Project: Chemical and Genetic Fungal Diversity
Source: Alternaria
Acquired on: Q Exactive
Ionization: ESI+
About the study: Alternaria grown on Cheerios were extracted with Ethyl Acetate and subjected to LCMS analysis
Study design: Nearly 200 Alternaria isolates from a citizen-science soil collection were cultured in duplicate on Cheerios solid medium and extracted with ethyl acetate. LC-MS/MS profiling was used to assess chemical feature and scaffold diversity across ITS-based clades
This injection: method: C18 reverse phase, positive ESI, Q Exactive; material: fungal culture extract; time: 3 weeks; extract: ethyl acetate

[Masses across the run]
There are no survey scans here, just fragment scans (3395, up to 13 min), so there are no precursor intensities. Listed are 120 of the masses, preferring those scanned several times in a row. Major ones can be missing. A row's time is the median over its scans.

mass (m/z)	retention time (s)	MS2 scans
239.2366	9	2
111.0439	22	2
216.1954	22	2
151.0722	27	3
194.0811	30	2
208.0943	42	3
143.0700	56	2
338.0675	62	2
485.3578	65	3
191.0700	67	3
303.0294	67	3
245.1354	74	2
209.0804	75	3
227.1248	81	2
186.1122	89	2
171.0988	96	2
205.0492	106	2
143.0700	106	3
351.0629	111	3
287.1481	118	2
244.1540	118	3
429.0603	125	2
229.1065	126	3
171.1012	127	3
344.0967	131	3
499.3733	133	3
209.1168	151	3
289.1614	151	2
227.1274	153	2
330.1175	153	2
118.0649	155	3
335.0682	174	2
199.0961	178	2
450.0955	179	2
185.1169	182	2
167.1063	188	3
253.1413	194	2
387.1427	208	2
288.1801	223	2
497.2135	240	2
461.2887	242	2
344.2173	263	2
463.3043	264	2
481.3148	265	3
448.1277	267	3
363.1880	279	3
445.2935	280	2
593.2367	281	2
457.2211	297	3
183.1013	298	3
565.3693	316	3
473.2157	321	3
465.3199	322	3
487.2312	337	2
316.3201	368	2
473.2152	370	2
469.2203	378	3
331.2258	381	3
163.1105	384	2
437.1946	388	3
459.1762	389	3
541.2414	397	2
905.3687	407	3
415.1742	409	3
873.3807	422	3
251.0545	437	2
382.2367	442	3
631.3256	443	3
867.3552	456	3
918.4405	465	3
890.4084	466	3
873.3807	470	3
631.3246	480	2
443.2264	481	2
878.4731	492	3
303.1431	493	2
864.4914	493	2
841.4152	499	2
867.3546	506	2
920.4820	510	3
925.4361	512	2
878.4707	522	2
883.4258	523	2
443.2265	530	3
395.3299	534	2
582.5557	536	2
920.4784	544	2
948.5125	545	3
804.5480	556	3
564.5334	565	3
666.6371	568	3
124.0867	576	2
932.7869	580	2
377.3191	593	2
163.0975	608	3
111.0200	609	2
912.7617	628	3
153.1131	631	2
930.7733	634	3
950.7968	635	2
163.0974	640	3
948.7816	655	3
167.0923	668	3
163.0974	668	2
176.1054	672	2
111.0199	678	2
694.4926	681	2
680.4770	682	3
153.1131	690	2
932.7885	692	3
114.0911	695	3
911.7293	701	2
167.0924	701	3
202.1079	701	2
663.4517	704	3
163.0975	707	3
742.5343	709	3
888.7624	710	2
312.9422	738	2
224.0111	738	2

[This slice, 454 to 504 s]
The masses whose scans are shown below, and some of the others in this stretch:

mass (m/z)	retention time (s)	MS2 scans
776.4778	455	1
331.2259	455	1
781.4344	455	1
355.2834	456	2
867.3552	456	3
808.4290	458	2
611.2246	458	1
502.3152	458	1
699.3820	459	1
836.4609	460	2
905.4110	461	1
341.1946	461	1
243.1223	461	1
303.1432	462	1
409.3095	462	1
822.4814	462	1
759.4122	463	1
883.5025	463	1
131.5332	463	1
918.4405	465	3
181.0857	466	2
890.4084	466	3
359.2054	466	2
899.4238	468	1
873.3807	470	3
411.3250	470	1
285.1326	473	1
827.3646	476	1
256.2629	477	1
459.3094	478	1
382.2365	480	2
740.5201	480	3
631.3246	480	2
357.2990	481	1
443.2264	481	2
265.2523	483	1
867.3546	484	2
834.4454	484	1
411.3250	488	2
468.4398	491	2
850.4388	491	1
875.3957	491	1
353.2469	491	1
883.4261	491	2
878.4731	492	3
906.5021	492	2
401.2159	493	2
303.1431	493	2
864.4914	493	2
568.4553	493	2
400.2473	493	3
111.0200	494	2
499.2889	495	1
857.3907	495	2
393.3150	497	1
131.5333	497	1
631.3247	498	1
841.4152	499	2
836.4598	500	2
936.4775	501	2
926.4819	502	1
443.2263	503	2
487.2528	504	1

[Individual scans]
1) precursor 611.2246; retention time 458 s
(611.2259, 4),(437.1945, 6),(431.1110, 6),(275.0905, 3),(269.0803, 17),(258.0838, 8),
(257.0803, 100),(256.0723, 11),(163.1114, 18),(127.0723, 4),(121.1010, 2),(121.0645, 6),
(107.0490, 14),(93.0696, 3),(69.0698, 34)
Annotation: By mass alone: 163.1114 C11H15O+, 121.0645 C8H9O+, 107.0490 C7H7O+, 69.0698 C5H9+. No confident formula. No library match.

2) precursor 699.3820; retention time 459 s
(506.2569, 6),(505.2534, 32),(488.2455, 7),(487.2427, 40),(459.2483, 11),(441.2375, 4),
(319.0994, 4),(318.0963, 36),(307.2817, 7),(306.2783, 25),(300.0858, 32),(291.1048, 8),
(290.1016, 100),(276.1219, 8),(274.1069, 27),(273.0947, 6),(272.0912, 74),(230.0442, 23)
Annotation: No confident formula. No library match.

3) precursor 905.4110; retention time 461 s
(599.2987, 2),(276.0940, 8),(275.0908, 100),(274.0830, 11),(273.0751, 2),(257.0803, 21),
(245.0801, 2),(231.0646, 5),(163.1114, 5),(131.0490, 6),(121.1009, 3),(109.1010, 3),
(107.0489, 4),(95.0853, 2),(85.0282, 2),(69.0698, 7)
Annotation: By mass alone: 163.1114 C11H15O+, 69.0698 C5H9+. No confident formula. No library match.

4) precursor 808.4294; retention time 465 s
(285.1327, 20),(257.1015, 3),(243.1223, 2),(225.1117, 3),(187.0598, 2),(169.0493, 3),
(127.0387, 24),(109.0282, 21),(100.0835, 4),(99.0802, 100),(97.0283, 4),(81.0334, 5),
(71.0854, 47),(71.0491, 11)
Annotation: C38H66NO17+; most likely C38H62O17 as [M+NH4]+. No structure assigned.
Assigned peaks: 71.0491 C4H7O+ | 71.0854 C5H11+ | 81.0334 C5H5O+ | 97.0283 C5H5O2+ | 99.0802 C6H11O+ | 109.0282 C6H5O2+ | 127.0387 C6H7O3+ | 285.1327 C14H21O6+

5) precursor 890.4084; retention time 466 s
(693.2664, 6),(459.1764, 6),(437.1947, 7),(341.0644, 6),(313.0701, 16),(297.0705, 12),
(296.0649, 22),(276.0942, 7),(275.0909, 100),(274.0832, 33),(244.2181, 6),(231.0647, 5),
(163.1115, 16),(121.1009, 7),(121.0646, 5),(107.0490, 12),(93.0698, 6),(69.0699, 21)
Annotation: By mass alone: 163.1115 C11H15O+, 121.0646 C8H9O+, 107.0490 C7H7O+, 93.0698 C7H9+, 69.0699 C5H9+. No confident formula. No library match.

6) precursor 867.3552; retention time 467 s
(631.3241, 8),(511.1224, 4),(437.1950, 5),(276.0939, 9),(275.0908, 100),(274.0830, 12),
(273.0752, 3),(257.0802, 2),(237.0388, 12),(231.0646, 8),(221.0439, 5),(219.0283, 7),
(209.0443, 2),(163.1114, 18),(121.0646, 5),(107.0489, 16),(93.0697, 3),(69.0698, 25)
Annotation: By mass alone: 163.1114 C11H15O+, 121.0646 C8H9O+, 107.0489 C7H7O+, 69.0698 C5H9+. No confident formula. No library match.

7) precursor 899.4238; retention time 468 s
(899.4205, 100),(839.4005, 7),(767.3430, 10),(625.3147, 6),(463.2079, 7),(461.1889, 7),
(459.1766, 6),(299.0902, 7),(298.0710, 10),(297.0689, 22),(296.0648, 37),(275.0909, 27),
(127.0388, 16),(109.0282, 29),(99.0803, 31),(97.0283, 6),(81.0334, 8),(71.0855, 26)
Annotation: Ion formula probably C42H68NaO19+.
Assigned peaks: 71.0855 C5H11+ | 81.0334 C5H5O+ | 97.0283 C5H5O2+ | 99.0803 C6H11O+ | 109.0282 C6H5O2+ | 127.0388 C6H7O3+ | 275.0909 C15H15O5+ | 296.0648 C15H13NaO5+• | 299.0902 C17H15O5+ | 461.1889 C35H25O+ | 767.3430 C36H56NaO16+ (loss of C6H12O3) | 839.4005 C40H64NaO17+ (loss of C2H4O2) | 899.4205 C42H68NaO19+ (precursor)

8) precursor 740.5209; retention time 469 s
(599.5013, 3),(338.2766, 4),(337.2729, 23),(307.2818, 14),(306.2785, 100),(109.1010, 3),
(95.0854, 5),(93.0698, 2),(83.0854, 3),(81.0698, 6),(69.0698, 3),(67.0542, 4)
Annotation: C41H75NO8P+; most likely C41H74NO8P as [M+H]+. No structure assigned. Class: Glycerophospholipids.
Assigned peaks: 81.0698 C6H9+ | 95.0854 C7H11+ | 306.2785 C20H36NO+ | 337.2729 C21H37O3+

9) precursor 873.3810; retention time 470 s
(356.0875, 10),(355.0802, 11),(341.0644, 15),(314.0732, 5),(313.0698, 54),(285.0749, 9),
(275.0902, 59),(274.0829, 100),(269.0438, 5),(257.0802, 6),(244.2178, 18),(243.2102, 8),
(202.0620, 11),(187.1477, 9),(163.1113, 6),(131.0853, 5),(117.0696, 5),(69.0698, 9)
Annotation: By mass alone: 163.1113 C11H15O+, 117.0696 C9H9+, 69.0698 C5H9+. No confident formula. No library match.

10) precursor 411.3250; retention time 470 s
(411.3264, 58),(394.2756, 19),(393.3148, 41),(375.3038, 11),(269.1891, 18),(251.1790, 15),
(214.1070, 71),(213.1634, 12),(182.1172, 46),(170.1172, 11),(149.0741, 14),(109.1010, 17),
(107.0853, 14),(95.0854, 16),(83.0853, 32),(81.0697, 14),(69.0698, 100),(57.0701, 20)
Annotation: Composition C28H43O2+; not identified further. This scan alone may not settle the call.
Assigned peaks: 57.0701 C4H9+ | 69.0698 C5H9+ | 81.0697 C6H9+ | 83.0853 C6H11+ | 95.0854 C7H11+ | 107.0853 C8H11+ | 109.1010 C8H13+ | 213.1634 C16H21+ (loss of C12H22O2) | 251.1790 C19H23+ (loss of C9H20O2) | 269.1891 C19H25O+ (loss of C9H18O) | 375.3038 C28H39+ (loss of 2 H2O) | 393.3148 C28H41O+ (loss of H2O) | 411.3264 C28H43O2+ (precursor)

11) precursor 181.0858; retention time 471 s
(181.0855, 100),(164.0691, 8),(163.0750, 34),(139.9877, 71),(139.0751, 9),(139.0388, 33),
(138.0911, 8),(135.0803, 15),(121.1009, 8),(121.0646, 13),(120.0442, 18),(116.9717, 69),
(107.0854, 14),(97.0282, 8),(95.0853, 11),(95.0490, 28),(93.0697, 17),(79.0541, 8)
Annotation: Composition C10H13O3+; not identified further.
Assigned peaks: 79.0541 C6H7+ (loss of C4H6O3) | 93.0697 C7H9+ (loss of C3H4O3) | 95.0490 C6H7O+ (loss of C4H6O2) | 95.0853 C7H11+ (loss of C3H2O3) | 97.0282 C5H5O2+ (loss of C5H8O) | 107.0854 C8H11+ (loss of C2H2O3) | 121.0646 C8H9O+ (loss of C2H4O2) | 135.0803 C9H11O+ (loss of CH2O2) | 139.0388 C7H7O3+ (loss of C3H6) | 139.0751 C8H11O2+ (loss of C2H2O) | 163.0750 C10H11O2+ (loss of H2O) | 181.0855 C10H13O3+ (precursor)

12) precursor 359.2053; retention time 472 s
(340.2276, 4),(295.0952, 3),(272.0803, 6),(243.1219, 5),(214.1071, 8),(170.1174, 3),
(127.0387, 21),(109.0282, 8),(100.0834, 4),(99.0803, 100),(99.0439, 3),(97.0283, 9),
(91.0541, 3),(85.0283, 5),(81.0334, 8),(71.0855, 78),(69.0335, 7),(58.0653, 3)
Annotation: Composition C18H31O7+; not identified further. This scan alone may not settle the call.
Assigned peaks: 69.0335 C4H5O+ | 71.0855 C5H11+ | 81.0334 C5H5O+ | 85.0283 C4H5O2+ | 97.0283 C5H5O2+ | 99.0803 C6H11O+ | 109.0282 C6H5O2+ | 127.0387 C6H7O3+ | 243.1219 C12H19O5+ (loss of C6H12O2)

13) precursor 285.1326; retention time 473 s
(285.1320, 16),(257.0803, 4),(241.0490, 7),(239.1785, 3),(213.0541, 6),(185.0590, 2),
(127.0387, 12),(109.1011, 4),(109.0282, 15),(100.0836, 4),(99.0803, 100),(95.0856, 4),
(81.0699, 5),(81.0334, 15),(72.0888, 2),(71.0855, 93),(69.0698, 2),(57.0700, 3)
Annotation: Ion formula probably C14H21O6+.
Candidates for C14H20O6 [M+H]+, with the chance of each: CC(=O)OC1COC2C1OC1OC3(CCCCC3)OC12 13% | other 87%
Assigned peaks: 71.0855 C5H11+ | 81.0334 C5H5O+ | 81.0699 C6H9+ | 99.0803 C6H11O+ (loss of C8H10O5) | 109.0282 C6H5O2+ (loss of C8H16O4) | 127.0387 C6H7O3+ (loss of C8H14O3) | 285.1320 C14H21O6+ (precursor)

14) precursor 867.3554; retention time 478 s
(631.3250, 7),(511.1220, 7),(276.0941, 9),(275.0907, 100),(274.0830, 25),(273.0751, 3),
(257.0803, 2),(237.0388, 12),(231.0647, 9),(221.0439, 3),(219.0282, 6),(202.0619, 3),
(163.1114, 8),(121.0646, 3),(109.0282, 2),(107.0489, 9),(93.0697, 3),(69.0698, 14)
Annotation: By mass alone: 163.1114 C11H15O+, 107.0489 C7H7O+, 69.0698 C5H9+. No confident formula. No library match.

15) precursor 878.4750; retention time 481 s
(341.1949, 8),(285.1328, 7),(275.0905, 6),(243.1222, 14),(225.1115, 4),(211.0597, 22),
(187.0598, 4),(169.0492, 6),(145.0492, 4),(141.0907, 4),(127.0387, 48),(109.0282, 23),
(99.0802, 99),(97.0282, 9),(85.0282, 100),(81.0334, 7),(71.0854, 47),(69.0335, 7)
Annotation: Ion formula probably C42H72NO18+. Another ion of the same compound would help confirm this.
Assigned peaks: 69.0335 C4H5O+ | 71.0854 C5H11+ | 81.0334 C5H5O+ | 85.0282 C4H5O2+ | 97.0282 C5H5O2+ | 99.0802 C6H11O+ | 109.0282 C6H5O2+ | 127.0387 C6H7O3+ | 141.0907 C8H13O2+ | 145.0492 C6H9O4+ | 169.0492 C8H9O4+ | 187.0598 C8H11O5+ | 211.0597 C10H11O5+ | 225.1115 C12H17O4+ | 243.1222 C12H19O5+ | 275.0905 C15H15O5+ | 285.1328 C14H21O6+ | 341.1949 C18H29O6+

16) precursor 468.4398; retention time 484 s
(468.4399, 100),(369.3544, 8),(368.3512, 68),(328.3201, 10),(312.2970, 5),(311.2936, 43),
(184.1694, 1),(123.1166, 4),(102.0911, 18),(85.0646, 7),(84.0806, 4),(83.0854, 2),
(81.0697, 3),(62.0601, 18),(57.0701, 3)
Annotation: Likely CCCCCCCCCCCCCCCCCC(=O)OCCN1C(C)(C)CC(O)CC1(C)C or a close isomer (C29H57NO3, [M+H]+). Class: Fatty Acyls.
Assigned peaks: 57.0701 C4H9+ | 62.0601 C2H8NO+ | 81.0697 C6H9+ | 84.0806 C5H10N+ | 85.0646 C5H9O+ | 102.0911 C5H12NO+ | 123.1166 C9H15+ | 311.2936 C20H39O2+ (loss of C9H19NO) | 328.3201 C20H42NO2+ (loss of C9H16O) | 368.3512 C23H46NO2+ (loss of C6H12O) | 468.4399 C29H58NO3+ (precursor)

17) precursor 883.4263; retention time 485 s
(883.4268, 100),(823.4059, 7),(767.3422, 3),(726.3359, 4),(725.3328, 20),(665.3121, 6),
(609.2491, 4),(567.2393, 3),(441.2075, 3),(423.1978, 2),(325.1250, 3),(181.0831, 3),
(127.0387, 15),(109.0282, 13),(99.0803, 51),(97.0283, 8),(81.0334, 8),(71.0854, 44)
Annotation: Ion formula probably C42H68NaO18+. This scan alone may not settle the call.
Assigned peaks: 71.0854 C5H11+ | 81.0334 C5H5O+ | 97.0283 C5H5O2+ | 99.0803 C6H11O+ | 109.0282 C6H5O2+ | 127.0387 C6H7O3+ | 181.0831 C8H14NaO3+ | 325.1250 C14H22NaO7+ | 423.1978 C20H32NaO8+ | 441.2075 C20H34NaO9+ | 567.2393 C26H40NaO12+ | 609.2491 C28H42NaO13+ | 665.3121 C32H50NaO13+ | 725.3328 C34H54NaO15+ (loss of C8H14O3) | 767.3422 C36H56NaO16+ (loss of C6H12O2) | 823.4059 C40H64NaO16+ (loss of C2H4O2) | 883.4268 C42H68NaO18+ (precursor)

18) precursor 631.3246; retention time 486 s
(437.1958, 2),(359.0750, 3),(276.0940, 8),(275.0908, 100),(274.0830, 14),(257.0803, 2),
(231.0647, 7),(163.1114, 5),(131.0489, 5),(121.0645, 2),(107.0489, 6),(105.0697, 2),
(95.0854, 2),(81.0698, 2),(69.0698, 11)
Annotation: Candidate ion formulas, none certain: C38H47O8+ 0.58. Top candidate: [M+H]+ of C38H46O8. If C38H47O8+: fragments: 275.0908 C15H15O5+, 231.0647 C13H11O4+, 163.1114 C11H15O+, 131.0489 C9H7O+, 107.0489 C7H7O+, 69.0698 C5H9+. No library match.

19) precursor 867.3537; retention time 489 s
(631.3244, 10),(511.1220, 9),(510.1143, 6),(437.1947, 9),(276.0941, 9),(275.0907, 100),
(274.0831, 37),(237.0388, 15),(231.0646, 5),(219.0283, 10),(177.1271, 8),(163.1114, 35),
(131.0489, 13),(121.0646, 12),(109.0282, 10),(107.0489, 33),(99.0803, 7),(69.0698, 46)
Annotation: By mass alone: 163.1114 C11H15O+, 121.0646 C8H9O+, 109.0282 C6H5O2+, 107.0489 C7H7O+, 99.0803 C6H11O+, 69.0698 C5H9+. No confident formula. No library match.

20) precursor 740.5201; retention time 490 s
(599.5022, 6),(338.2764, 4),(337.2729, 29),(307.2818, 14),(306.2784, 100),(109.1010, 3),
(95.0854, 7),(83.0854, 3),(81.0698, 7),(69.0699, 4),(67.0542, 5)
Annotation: C41H75NO8P+; most likely C41H74NO8P as [M+H]+. No structure assigned. Class: Glycerophospholipids.
Assigned peaks: 67.0542 C5H7+ | 69.0699 C5H9+ | 81.0698 C6H9+ | 95.0854 C7H11+ | 306.2784 C20H36NO+ | 337.2729 C21H37O3+ | 599.5022 C39H67O4+ (loss of C2H8NO4P)

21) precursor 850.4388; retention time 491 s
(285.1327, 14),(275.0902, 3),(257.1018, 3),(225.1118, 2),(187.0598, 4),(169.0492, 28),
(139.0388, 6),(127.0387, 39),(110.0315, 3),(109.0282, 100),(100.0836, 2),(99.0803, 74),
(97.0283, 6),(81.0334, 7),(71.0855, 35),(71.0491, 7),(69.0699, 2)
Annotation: By mass alone: 169.0492 C8H9O4+, 139.0388 C7H7O3+, 127.0387 C6H7O3+, 109.0282 C6H5O2+, 99.0803 C6H11O+, 97.0283 C5H5O2+, 81.0334 C5H5O+, 71.0855 C5H11+, 71.0491 C4H7O+. No confident formula. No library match.

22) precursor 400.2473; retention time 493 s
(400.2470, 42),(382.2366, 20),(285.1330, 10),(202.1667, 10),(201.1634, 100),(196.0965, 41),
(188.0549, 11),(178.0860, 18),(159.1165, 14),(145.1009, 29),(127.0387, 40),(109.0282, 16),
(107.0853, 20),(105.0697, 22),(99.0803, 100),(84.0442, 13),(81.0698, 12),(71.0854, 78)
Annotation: C24H34NO4+; most likely C24H33NO4 as [M+H]+. No structure assigned.
Candidates for C24H33NO4 [M+H]+, with the chance of each: CC=CC=CC1C=CC2CC(C)CCC2C1(C)C(=O)C1C(=O)NC(C(C)O)C1=O 29% | CC=CC=CC1C=CC2CC(C)CCC2C1(C)C(O)=C1C(=O)C(CO)N(C)C1=O 20% | other 51%
Assigned peaks: 71.0854 C5H11+ | 81.0698 C6H9+ | 84.0442 C4H6NO+ | 99.0803 C6H11O+ | 105.0697 C8H9+ | 107.0853 C8H11+ | 109.0282 C6H5O2+ | 127.0387 C6H7O3+ | 145.1009 C11H13+ | 159.1165 C12H15+ | 178.0860 C10H12NO2+ | 196.0965 C10H14NO3+ | 201.1634 C15H21+ (loss of C9H13NO4) | 382.2366 C24H32NO3+ (loss of H2O) | 400.2470 C24H34NO4+ (precursor)

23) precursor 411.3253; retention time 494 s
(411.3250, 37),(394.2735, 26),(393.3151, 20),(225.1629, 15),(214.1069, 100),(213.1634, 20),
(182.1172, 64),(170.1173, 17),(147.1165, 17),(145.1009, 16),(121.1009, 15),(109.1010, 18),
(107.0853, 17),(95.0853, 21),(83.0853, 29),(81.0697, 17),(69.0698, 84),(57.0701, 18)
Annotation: C28H43O2+; most likely C28H42O2 as [M+H]+. No structure assigned. This scan alone may not settle the call.
Candidates, with the chance of each: CC(C)C(C)C=CC(C)C1CCC2C3=C(CCC21C)C1(C)CCC(O)CC1=CC3=O as [M+H]+ 29% | Ergosterol peroxide, CC(C)C(C)C=CC(C)C1CCC2C1(C)CCC1C23C=CC2(CC(O)CCC12C)OO3 as [M+H-H2O]+ 4% | other 67%
Assigned peaks: 57.0701 C4H9+ | 69.0698 C5H9+ | 81.0697 C6H9+ | 83.0853 C6H11+ | 95.0853 C7H11+ | 107.0853 C8H11+ | 109.1010 C8H13+ | 145.1009 C11H13+ | 147.1165 C11H15+ | 213.1634 C16H21+ (loss of C12H22O2) | 225.1629 C17H21+ (loss of C11H22O2) | 393.3151 C28H41O+ (loss of H2O) | 411.3250 C28H43O2+ (precursor)

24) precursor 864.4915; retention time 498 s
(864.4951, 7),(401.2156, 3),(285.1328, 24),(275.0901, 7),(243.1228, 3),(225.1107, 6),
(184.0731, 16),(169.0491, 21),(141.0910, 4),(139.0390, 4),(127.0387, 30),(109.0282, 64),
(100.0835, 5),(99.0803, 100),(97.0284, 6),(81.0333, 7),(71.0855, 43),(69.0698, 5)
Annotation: By mass alone: 169.0491 C8H9O4+, 127.0387 C6H7O3+, 109.0282 C6H5O2+, 99.0803 C6H11O+, 97.0284 C5H5O2+, 81.0333 C5H5O+, 71.0855 C5H11+. No confident formula. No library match.

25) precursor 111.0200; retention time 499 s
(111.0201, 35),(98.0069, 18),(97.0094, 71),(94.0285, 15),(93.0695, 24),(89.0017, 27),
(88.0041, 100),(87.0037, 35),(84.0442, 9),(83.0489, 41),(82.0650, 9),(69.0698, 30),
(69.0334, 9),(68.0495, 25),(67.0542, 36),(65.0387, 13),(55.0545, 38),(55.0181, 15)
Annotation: By mass alone: 55.0181 C3H3O+. No confident formula. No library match.

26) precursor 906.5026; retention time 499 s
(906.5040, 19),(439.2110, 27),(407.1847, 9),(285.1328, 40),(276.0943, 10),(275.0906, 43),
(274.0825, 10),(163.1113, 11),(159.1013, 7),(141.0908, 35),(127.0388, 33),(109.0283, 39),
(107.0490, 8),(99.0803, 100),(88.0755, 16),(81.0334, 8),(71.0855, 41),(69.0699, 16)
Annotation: Ion formula probably C44H76NO18+.
Assigned peaks: 69.0699 C5H9+ | 71.0855 C5H11+ | 81.0334 C5H5O+ | 99.0803 C6H11O+ | 107.0490 C7H7O+ | 109.0283 C6H5O2+ | 127.0388 C6H7O3+ | 141.0908 C8H13O2+ | 159.1013 C8H15O3+ | 163.1113 C11H15O+ | 274.0825 C15H14O5+• | 275.0906 C15H15O5+ | 285.1328 C14H21O6+ | 407.1847 C25H27O5+ | 439.2110 C26H31O6+ | 906.5040 C44H76NO18+ (precursor)

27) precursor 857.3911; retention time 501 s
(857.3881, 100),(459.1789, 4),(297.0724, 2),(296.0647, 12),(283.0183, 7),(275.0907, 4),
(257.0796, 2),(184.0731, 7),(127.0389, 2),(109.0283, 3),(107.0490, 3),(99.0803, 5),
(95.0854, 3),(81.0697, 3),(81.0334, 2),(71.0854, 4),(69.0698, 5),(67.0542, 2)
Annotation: By mass alone: 127.0389 C6H7O3+, 109.0283 C6H5O2+, 107.0490 C7H7O+, 99.0803 C6H11O+, 95.0854 C7H11+, 81.0697 C6H9+, 81.0334 C5H5O+, 71.0854 C5H11+, 69.0698 C5H9+, 67.0542 C5H7+. No confident formula. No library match.

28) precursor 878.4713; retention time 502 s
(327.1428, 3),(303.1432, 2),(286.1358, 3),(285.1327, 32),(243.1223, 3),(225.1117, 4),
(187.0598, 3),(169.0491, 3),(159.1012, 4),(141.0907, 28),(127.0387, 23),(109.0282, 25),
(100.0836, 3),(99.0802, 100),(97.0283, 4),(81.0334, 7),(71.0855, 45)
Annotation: Ion formula probably C42H72NO18+.
Assigned peaks: 71.0855 C5H11+ | 81.0334 C5H5O+ | 97.0283 C5H5O2+ | 99.0802 C6H11O+ | 109.0282 C6H5O2+ | 127.0387 C6H7O3+ | 141.0907 C8H13O2+ | 159.1012 C8H15O3+ | 225.1117 C12H17O4+ | 285.1327 C14H21O6+

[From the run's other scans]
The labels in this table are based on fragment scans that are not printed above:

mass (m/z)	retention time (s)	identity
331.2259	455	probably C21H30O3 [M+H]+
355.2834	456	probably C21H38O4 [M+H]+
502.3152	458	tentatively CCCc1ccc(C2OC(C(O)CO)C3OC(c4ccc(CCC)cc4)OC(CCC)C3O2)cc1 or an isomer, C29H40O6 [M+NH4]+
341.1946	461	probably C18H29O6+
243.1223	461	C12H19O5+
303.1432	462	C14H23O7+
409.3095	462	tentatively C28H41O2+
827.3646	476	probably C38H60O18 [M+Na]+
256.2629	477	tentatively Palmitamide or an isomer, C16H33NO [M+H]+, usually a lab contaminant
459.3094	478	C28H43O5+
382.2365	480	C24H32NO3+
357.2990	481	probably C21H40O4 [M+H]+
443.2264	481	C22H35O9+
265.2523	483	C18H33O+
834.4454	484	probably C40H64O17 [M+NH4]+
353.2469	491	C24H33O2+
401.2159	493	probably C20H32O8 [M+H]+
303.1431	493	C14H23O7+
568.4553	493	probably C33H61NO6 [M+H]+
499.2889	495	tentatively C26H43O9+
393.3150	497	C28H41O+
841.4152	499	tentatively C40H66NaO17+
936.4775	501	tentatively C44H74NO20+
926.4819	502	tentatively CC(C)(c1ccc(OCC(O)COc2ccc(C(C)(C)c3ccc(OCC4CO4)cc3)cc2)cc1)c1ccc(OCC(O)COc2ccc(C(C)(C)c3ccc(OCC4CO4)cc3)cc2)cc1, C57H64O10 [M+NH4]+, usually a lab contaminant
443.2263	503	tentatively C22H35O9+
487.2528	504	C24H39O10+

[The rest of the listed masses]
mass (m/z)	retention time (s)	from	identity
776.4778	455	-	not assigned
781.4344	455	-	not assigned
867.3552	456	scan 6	not assigned
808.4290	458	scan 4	probably C38H62O17 [M+NH4]+
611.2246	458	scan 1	not assigned
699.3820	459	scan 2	not assigned
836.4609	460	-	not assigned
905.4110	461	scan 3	not assigned
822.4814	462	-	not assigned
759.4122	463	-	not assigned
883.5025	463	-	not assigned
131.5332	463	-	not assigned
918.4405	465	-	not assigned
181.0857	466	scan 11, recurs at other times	C10H13O3+ (perhaps background, or a peak's tail)
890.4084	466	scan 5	not assigned
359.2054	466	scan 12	probably C18H31O7+
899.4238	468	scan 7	tentatively C42H68NaO19+
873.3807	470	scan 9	not assigned
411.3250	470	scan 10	probably C28H43O2+
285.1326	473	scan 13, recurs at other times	tentatively C14H21O6+ (perhaps background, or a peak's tail)
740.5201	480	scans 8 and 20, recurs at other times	probably C41H74NO8P [M+H]+ (perhaps background, or a peak's tail)
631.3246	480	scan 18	not assigned
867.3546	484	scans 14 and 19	not assigned
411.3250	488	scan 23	probably C28H42O2 [M+H]+
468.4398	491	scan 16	likely CCCCCCCCCCCCCCCCCC(=O)OCCN1C(C)(C)CC(O)CC1(C)C or an isomer, C29H57NO3 [M+H]+, usually a lab contaminant
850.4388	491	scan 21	not assigned
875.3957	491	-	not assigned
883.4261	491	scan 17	tentatively C42H68NaO18+
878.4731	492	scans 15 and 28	tentatively C42H72NO18+
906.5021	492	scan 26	tentatively C44H76NO18+
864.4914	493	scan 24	not assigned
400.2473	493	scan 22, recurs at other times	probably C24H33NO4 [M+H]+ (perhaps background, or a peak's tail)
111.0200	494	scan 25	not assigned
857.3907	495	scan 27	not assigned
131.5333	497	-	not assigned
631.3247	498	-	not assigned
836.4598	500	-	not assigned